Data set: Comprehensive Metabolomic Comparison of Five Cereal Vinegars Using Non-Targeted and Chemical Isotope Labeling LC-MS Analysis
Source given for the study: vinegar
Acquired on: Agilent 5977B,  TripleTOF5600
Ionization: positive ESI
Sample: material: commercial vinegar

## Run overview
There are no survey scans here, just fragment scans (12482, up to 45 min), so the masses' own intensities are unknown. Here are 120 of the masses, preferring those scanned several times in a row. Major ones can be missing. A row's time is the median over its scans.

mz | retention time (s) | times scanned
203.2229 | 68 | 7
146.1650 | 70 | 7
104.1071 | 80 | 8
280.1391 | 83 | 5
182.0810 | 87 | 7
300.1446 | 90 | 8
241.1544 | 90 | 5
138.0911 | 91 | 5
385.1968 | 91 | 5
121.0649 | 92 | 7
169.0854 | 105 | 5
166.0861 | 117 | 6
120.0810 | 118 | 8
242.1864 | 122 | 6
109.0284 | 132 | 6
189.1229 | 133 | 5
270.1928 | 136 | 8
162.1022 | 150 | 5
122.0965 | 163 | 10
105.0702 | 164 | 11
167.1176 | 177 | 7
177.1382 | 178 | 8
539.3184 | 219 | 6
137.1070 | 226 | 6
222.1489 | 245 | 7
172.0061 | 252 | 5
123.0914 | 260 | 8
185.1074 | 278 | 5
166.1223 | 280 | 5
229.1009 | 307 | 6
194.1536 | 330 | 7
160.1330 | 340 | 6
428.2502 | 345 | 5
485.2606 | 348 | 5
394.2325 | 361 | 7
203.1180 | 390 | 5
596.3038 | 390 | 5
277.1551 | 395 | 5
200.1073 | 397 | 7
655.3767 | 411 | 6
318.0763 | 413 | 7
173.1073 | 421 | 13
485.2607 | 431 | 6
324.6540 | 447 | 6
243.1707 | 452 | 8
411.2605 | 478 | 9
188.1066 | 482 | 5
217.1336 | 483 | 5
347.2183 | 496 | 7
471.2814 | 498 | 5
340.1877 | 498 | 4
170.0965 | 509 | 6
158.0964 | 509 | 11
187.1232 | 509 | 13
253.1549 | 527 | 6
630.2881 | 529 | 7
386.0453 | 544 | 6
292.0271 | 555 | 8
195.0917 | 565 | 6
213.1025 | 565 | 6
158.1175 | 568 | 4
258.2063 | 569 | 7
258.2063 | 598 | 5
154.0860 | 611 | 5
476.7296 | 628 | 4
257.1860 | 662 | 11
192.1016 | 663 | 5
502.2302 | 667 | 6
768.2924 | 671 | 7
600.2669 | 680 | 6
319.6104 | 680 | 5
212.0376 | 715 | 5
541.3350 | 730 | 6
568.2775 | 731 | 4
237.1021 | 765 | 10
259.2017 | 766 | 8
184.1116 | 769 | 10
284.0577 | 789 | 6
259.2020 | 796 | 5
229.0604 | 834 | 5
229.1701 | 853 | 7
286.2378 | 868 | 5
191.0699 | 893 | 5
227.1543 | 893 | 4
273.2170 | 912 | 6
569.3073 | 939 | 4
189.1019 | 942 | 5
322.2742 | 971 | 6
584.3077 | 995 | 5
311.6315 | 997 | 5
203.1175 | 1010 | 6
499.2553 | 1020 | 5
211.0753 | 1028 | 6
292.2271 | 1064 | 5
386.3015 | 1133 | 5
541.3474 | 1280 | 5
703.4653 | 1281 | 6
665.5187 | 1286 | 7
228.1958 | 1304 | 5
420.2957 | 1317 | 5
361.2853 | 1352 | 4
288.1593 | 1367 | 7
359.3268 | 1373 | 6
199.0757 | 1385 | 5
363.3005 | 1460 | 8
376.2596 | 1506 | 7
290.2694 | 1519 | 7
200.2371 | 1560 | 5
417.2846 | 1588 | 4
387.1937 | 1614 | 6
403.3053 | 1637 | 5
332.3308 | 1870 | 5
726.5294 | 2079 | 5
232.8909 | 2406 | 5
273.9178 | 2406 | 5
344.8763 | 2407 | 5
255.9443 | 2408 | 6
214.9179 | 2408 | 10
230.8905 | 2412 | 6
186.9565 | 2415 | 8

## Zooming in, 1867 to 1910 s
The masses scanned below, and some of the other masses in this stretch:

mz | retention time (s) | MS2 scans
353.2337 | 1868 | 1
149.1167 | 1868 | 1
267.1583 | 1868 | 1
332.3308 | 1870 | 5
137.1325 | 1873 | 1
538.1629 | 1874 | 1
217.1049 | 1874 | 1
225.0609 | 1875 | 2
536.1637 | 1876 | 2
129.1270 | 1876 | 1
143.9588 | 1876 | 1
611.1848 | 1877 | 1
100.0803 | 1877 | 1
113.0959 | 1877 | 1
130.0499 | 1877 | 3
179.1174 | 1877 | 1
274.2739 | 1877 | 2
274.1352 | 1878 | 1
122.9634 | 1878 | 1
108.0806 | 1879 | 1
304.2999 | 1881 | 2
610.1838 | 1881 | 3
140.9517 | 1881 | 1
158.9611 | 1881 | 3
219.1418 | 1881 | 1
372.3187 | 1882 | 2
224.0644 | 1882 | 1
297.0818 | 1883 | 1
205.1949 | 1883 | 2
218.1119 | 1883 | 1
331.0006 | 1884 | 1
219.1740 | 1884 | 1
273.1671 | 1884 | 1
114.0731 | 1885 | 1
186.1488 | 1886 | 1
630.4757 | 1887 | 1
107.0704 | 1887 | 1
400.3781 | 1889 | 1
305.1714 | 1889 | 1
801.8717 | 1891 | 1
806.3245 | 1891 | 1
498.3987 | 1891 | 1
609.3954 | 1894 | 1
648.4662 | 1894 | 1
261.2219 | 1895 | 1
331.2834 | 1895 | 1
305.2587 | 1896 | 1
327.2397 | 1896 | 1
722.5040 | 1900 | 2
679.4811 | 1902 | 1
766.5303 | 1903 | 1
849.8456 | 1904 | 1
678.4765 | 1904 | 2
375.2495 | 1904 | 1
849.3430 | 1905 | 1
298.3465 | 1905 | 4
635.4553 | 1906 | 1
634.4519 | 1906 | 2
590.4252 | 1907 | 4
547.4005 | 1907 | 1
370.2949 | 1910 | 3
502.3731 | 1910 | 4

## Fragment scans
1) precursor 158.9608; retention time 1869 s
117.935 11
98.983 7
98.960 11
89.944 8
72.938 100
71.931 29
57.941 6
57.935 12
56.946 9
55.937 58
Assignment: Likely inorganic or metal-containing ion. Confidence 0.80.

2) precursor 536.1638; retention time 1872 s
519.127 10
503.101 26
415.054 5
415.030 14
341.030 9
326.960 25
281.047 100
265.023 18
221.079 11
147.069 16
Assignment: Likely siloxane background ion. Confidence 0.95.

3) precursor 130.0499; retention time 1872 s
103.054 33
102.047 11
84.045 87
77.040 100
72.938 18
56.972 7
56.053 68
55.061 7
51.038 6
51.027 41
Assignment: Ion formula C5H8NO3+; adduct and structure open.

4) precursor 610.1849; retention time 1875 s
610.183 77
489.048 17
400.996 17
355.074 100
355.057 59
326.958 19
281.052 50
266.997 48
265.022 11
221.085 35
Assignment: Likely siloxane background ion. This scan alone may not settle the call. Confidence 0.93.

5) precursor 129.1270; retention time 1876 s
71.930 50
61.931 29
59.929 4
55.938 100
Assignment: Likely formula C8H16O ([M+H]+, ion C8H17O+). Some main peaks are unassigned, so the spectrum may be mixed.

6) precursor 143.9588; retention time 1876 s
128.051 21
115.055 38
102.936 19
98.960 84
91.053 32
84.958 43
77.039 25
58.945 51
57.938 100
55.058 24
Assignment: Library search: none. No confident formula.

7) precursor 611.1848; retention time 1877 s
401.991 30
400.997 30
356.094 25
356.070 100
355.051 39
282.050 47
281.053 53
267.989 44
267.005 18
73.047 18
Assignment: Likely siloxane background ion. This scan alone may not settle the call. Confidence 0.93.

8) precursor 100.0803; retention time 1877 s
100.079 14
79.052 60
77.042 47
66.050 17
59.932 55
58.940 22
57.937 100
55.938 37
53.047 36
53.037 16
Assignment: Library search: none. No confident formula.

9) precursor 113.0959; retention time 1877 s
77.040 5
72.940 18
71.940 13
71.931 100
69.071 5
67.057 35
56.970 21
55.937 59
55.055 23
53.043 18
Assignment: Likely inorganic or metal-containing ion. Confidence 0.80.

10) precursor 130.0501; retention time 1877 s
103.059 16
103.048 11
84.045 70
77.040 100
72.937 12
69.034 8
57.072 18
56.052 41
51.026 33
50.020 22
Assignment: Ion formula C5H8NO3+; adduct and structure open.

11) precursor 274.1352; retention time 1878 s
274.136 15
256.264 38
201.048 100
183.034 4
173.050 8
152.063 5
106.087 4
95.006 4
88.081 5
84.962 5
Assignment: Tentative composition C16H21NOP+. Confidence 0.56.
Fragment ions: 274.136 C16H21NOP+ (precursor) | 201.048 C12H10OP+ (loss of C4H11N)

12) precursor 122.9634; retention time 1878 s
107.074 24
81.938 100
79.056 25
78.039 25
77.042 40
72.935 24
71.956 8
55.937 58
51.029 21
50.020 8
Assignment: Likely inorganic or metal-containing ion. Confidence 0.80.

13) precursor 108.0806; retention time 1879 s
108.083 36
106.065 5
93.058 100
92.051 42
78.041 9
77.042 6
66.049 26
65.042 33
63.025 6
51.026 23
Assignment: Ion formula C7H10N+; adduct and structure open. Confidence 1.00.
Fragment ions: 93.058 C6H7N+• | 92.051 C6H6N+ (loss of CH4)

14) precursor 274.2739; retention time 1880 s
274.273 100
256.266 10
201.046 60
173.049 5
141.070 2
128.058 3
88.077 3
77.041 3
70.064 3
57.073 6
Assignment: Likely formula C16H32O2 ([M+NH4]+, ion C16H36NO2+).

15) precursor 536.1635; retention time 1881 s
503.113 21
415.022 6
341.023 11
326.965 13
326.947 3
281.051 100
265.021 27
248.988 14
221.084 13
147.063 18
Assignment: Likely siloxane background ion. Confidence 0.95.

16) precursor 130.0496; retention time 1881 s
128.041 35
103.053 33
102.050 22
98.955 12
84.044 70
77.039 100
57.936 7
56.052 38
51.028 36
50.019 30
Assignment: Ion formula C5H8NO3+; adduct and structure open. Some main peaks are unassigned, so the spectrum may be mixed.

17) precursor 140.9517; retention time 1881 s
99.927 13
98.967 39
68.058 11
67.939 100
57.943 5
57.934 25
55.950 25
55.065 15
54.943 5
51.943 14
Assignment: Likely inorganic or metal-containing ion. Confidence 0.80.

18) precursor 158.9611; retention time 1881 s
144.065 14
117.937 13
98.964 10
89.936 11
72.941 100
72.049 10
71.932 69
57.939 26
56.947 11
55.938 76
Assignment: Likely inorganic or metal-containing ion. Confidence 0.80.

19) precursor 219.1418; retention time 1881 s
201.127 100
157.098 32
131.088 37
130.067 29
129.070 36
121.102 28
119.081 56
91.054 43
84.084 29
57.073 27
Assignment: Tentative composition C10H20NO4+. The selected precursor is its M+1 isotope peak.

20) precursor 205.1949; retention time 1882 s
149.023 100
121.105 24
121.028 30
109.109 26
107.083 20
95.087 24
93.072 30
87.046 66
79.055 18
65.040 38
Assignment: Ion formula C15H25+; adduct and structure open. Some main peaks are unassigned, so the spectrum may be mixed.

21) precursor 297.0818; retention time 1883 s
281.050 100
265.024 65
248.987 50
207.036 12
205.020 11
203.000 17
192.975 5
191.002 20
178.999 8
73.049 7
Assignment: Likely siloxane background ion. Confidence 0.95.

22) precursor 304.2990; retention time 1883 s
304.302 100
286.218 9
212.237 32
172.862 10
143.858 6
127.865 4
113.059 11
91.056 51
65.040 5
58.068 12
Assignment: Benzododecinium, CCCCCCCCCCCC[N+](C)(C)Cc1ccccc1 or a close isomer (C21H38N, [M]+). Confidence 0.94. Class: Benzene and substituted derivatives.
Fragment ions: 304.302 C21H38N+ (precursor) | 212.237 C14H30N+ (loss of C7H8) | 91.056 C7H7+
Possible structures for C21H38N [M]+ (probability): Benzododecinium, CCCCCCCCCCCC[N+](C)(C)Cc1ccccc1: 47% | none of these: 53%

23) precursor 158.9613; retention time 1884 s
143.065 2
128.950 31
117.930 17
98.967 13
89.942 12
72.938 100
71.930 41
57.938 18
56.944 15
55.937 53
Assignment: Likely inorganic or metal-containing ion. Confidence 0.80.

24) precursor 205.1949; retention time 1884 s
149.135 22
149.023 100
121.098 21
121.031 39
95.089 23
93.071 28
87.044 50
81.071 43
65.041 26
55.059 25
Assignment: Tentative composition C15H25+. The call may need more than this one scan. Some main peaks are unassigned, so the spectrum may be mixed.

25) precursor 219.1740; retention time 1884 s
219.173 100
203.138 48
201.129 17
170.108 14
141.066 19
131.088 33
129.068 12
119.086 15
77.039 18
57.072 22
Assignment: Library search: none. No confident formula. By mass alone: 119.086 C9H11+, 77.039 C6H5+.

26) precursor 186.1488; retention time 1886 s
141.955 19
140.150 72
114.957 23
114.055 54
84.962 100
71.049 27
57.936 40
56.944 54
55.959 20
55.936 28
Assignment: Likely formula C10H19NO2 ([M+H]+, ion C10H20NO2+). Some main peaks are unassigned, so the spectrum may be mixed.

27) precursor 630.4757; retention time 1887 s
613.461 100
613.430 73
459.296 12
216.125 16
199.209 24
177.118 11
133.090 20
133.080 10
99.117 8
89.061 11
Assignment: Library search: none. No confident formula. By mass alone: 99.117 C7H15+, 89.061 C4H9O2+.

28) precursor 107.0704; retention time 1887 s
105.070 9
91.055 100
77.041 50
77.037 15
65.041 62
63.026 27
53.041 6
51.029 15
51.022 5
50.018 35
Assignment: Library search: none. No confident formula.

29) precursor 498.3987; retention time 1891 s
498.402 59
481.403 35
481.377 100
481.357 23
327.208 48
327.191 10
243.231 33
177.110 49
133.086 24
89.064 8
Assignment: Tentative composition C25H56NO8+. The call may need more than this one scan. Confidence 0.61.
Fragment ions: 498.402 C25H56NO8+ (precursor) | 481.377 C25H53O8+ (loss of NH3) | 243.231 C15H31O2+ | 133.086 C6H13O3+
Possible structures for C25H52O8 [M+NH4]+ (probability): CCCCCCCCCCCOCCOCCOCCOCCOCCOCCOCCO: 32% | none of these: 68%

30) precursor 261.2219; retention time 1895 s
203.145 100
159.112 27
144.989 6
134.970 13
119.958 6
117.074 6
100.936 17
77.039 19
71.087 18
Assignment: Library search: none. Ranked ion formulas (unconfirmed): C18H29O+, score 0.50. By mass alone: 77.039 C6H5+.

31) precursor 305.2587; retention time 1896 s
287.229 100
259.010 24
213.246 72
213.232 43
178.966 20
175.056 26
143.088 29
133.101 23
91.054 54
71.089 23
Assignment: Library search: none. No confident formula. By mass alone: 133.101 C10H13+, 91.054 C7H7+.

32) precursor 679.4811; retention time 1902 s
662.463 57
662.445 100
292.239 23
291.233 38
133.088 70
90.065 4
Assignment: Tentative composition C35H68NO11+. The selected precursor is its M+1 isotope peak. Confidence 0.72.

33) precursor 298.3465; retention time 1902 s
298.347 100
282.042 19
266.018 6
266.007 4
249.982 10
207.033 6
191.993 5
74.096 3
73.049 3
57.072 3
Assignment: Ion formula C20H44N+; adduct and structure open.

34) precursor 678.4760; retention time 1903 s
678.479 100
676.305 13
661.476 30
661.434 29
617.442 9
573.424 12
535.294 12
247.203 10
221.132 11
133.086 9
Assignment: Tentative composition C35H68NO11+.

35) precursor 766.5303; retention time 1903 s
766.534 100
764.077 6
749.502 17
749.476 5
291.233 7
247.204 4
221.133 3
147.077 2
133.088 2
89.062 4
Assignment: Tentative composition C39H76NO13+. The call may need more than this one scan. Confidence 0.50.
Fragment ions: 766.534 C39H76NO13+ (precursor) | 749.502 C39H73O13+ (loss of NH3) | 291.233 C19H31O2+ | 221.133 C17H17+
Possible structures for C39H72O13 [M+NH4]+ (probability): CCCCCCCCCc1ccc(OCCOCCOCCOCCOCCOCCOCCOCCOCCOCCOCCOCCO)cc1: 29% | none of these: 71%

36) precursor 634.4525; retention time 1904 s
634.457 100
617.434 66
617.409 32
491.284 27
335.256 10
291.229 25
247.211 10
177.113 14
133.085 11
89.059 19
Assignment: Ion formula C33H64NO10+; adduct and structure open. This scan alone may not settle the call.

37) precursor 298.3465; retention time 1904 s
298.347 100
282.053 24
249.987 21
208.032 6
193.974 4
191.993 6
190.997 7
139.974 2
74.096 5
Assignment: Tentative composition C20H44N+.

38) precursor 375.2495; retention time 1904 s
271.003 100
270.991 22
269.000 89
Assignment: Ion formula C21H36NaO4+; adduct and structure open. This ion alone may not settle the call.

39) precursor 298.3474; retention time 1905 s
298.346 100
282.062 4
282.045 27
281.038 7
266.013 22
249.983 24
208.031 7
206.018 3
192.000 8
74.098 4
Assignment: Tentative composition C20H44N+. This scan alone may not settle the call.

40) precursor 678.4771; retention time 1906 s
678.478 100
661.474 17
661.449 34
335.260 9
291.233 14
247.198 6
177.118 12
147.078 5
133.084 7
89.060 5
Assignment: Tentative composition C35H68NO11+. This scan alone may not settle the call.

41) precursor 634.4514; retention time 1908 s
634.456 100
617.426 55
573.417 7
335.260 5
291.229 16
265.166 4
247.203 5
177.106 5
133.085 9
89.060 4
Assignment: Tentatively Nonoxynol-9, CCCCCCCCCc1ccc(OCCOCCOCCOCCOCCOCCOCCOCCOCCO)cc1 (C33H60O10, [M+NH4]+). Confidence 0.60. Class: Phenol ethers. This scan alone may not settle the call.
Fragment ions: 634.456 C33H64NO10+ (precursor) | 617.426 C33H61O10+ (loss of NH3) | 335.260 C21H35O3+ | 265.166 C12H25O6+ | 89.060 C4H9O2+
Possible structures for C33H60O10 [M+NH4]+ (probability): Nonoxynol-9, CCCCCCCCCc1ccc(OCCOCCOCCOCCOCCOCCOCCOCCOCCO)cc1: 60% | CCC(C)CCC(CC)c1ccc(OCCOCCOCCOCCOCCOCCOCCOCCOCCO)cc1: 6% | CCC(C)CC(C)(CC)c1ccc(OCCOCCOCCOCCOCCOCCOCCOCCOCCO)cc1: 6% | CCCCCCC(C)(C)c1ccc(OCCOCCOCCOCCOCCOCCOCCOCCOCCO)cc1: 3% | none of these: 25%

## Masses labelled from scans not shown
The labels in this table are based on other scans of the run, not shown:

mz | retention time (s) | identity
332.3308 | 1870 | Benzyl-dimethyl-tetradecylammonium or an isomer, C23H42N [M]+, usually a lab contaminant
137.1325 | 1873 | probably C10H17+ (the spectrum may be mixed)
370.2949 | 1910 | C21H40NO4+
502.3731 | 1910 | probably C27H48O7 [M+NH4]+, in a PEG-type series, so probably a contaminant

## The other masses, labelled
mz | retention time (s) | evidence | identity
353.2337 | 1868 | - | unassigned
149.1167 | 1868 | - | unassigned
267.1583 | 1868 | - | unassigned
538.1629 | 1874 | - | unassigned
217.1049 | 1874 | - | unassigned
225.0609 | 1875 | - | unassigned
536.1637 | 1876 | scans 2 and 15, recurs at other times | probably a siloxane background ion (perhaps background, or a peak's tail)
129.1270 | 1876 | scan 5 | probably C8H16O [M+H]+ (the spectrum may be mixed)
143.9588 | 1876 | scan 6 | unassigned
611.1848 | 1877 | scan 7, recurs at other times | probably a siloxane background ion (perhaps background, or a peak's tail)
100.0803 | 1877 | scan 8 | unassigned
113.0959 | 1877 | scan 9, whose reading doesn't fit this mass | unassigned
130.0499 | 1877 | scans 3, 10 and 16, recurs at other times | probably C5H8NO3+ (perhaps background, or a peak's tail)
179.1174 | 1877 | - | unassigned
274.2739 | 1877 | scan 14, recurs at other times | probably C16H32O2 [M+NH4]+ (perhaps background, or a peak's tail)
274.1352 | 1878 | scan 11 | tentatively C16H21NOP+
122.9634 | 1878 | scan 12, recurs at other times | probably an inorganic or metal-containing ion (perhaps background, or a peak's tail)
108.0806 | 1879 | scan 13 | C7H10N+
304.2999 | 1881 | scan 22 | Benzododecinium or an isomer, C21H38N [M]+, usually a lab contaminant
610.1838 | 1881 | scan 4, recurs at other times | probably a siloxane background ion (perhaps background, or a peak's tail)
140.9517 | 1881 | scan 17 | probably an inorganic or metal-containing ion
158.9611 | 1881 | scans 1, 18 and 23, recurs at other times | probably an inorganic or metal-containing ion (perhaps background, or a peak's tail)
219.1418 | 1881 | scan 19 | perhaps an isotope peak of C10H20NO4+
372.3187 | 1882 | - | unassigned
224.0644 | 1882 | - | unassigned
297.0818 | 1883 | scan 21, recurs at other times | probably a siloxane background ion (perhaps background, or a peak's tail)
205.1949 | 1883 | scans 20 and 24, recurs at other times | probably C15H25+ (the spectrum may be mixed) (perhaps background, or a peak's tail)
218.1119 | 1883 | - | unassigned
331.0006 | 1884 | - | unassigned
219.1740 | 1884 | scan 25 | unassigned
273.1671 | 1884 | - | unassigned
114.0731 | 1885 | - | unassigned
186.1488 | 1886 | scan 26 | probably C10H19NO2 [M+H]+ (the spectrum may be mixed)
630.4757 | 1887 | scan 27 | unassigned
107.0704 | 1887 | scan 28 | unassigned
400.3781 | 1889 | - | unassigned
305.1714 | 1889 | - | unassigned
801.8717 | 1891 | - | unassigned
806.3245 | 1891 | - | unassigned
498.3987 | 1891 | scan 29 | tentatively C25H56NO8+
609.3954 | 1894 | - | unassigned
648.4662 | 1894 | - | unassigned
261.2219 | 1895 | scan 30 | unassigned
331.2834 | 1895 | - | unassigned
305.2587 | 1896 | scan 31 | unassigned
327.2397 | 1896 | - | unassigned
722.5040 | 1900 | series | likely an ethoxylated polymer, one of a series 44.026 Da apart in neutral mass
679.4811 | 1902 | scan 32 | perhaps an isotope peak of C35H68NO11+
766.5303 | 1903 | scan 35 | tentatively C39H76NO13+
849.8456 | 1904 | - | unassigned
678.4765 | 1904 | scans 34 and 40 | tentatively C35H68NO11+, in a PEG-type series, so probably a contaminant
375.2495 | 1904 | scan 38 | probably C21H36NaO4+
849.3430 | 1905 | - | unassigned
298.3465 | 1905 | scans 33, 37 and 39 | probably C20H44N+
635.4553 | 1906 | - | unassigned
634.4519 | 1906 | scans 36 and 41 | tentatively Nonoxynol-9, C33H60O10 [M+NH4]+, usually a lab contaminant
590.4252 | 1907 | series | likely an ethoxylated polymer, one of a series 44.026 Da apart in neutral mass
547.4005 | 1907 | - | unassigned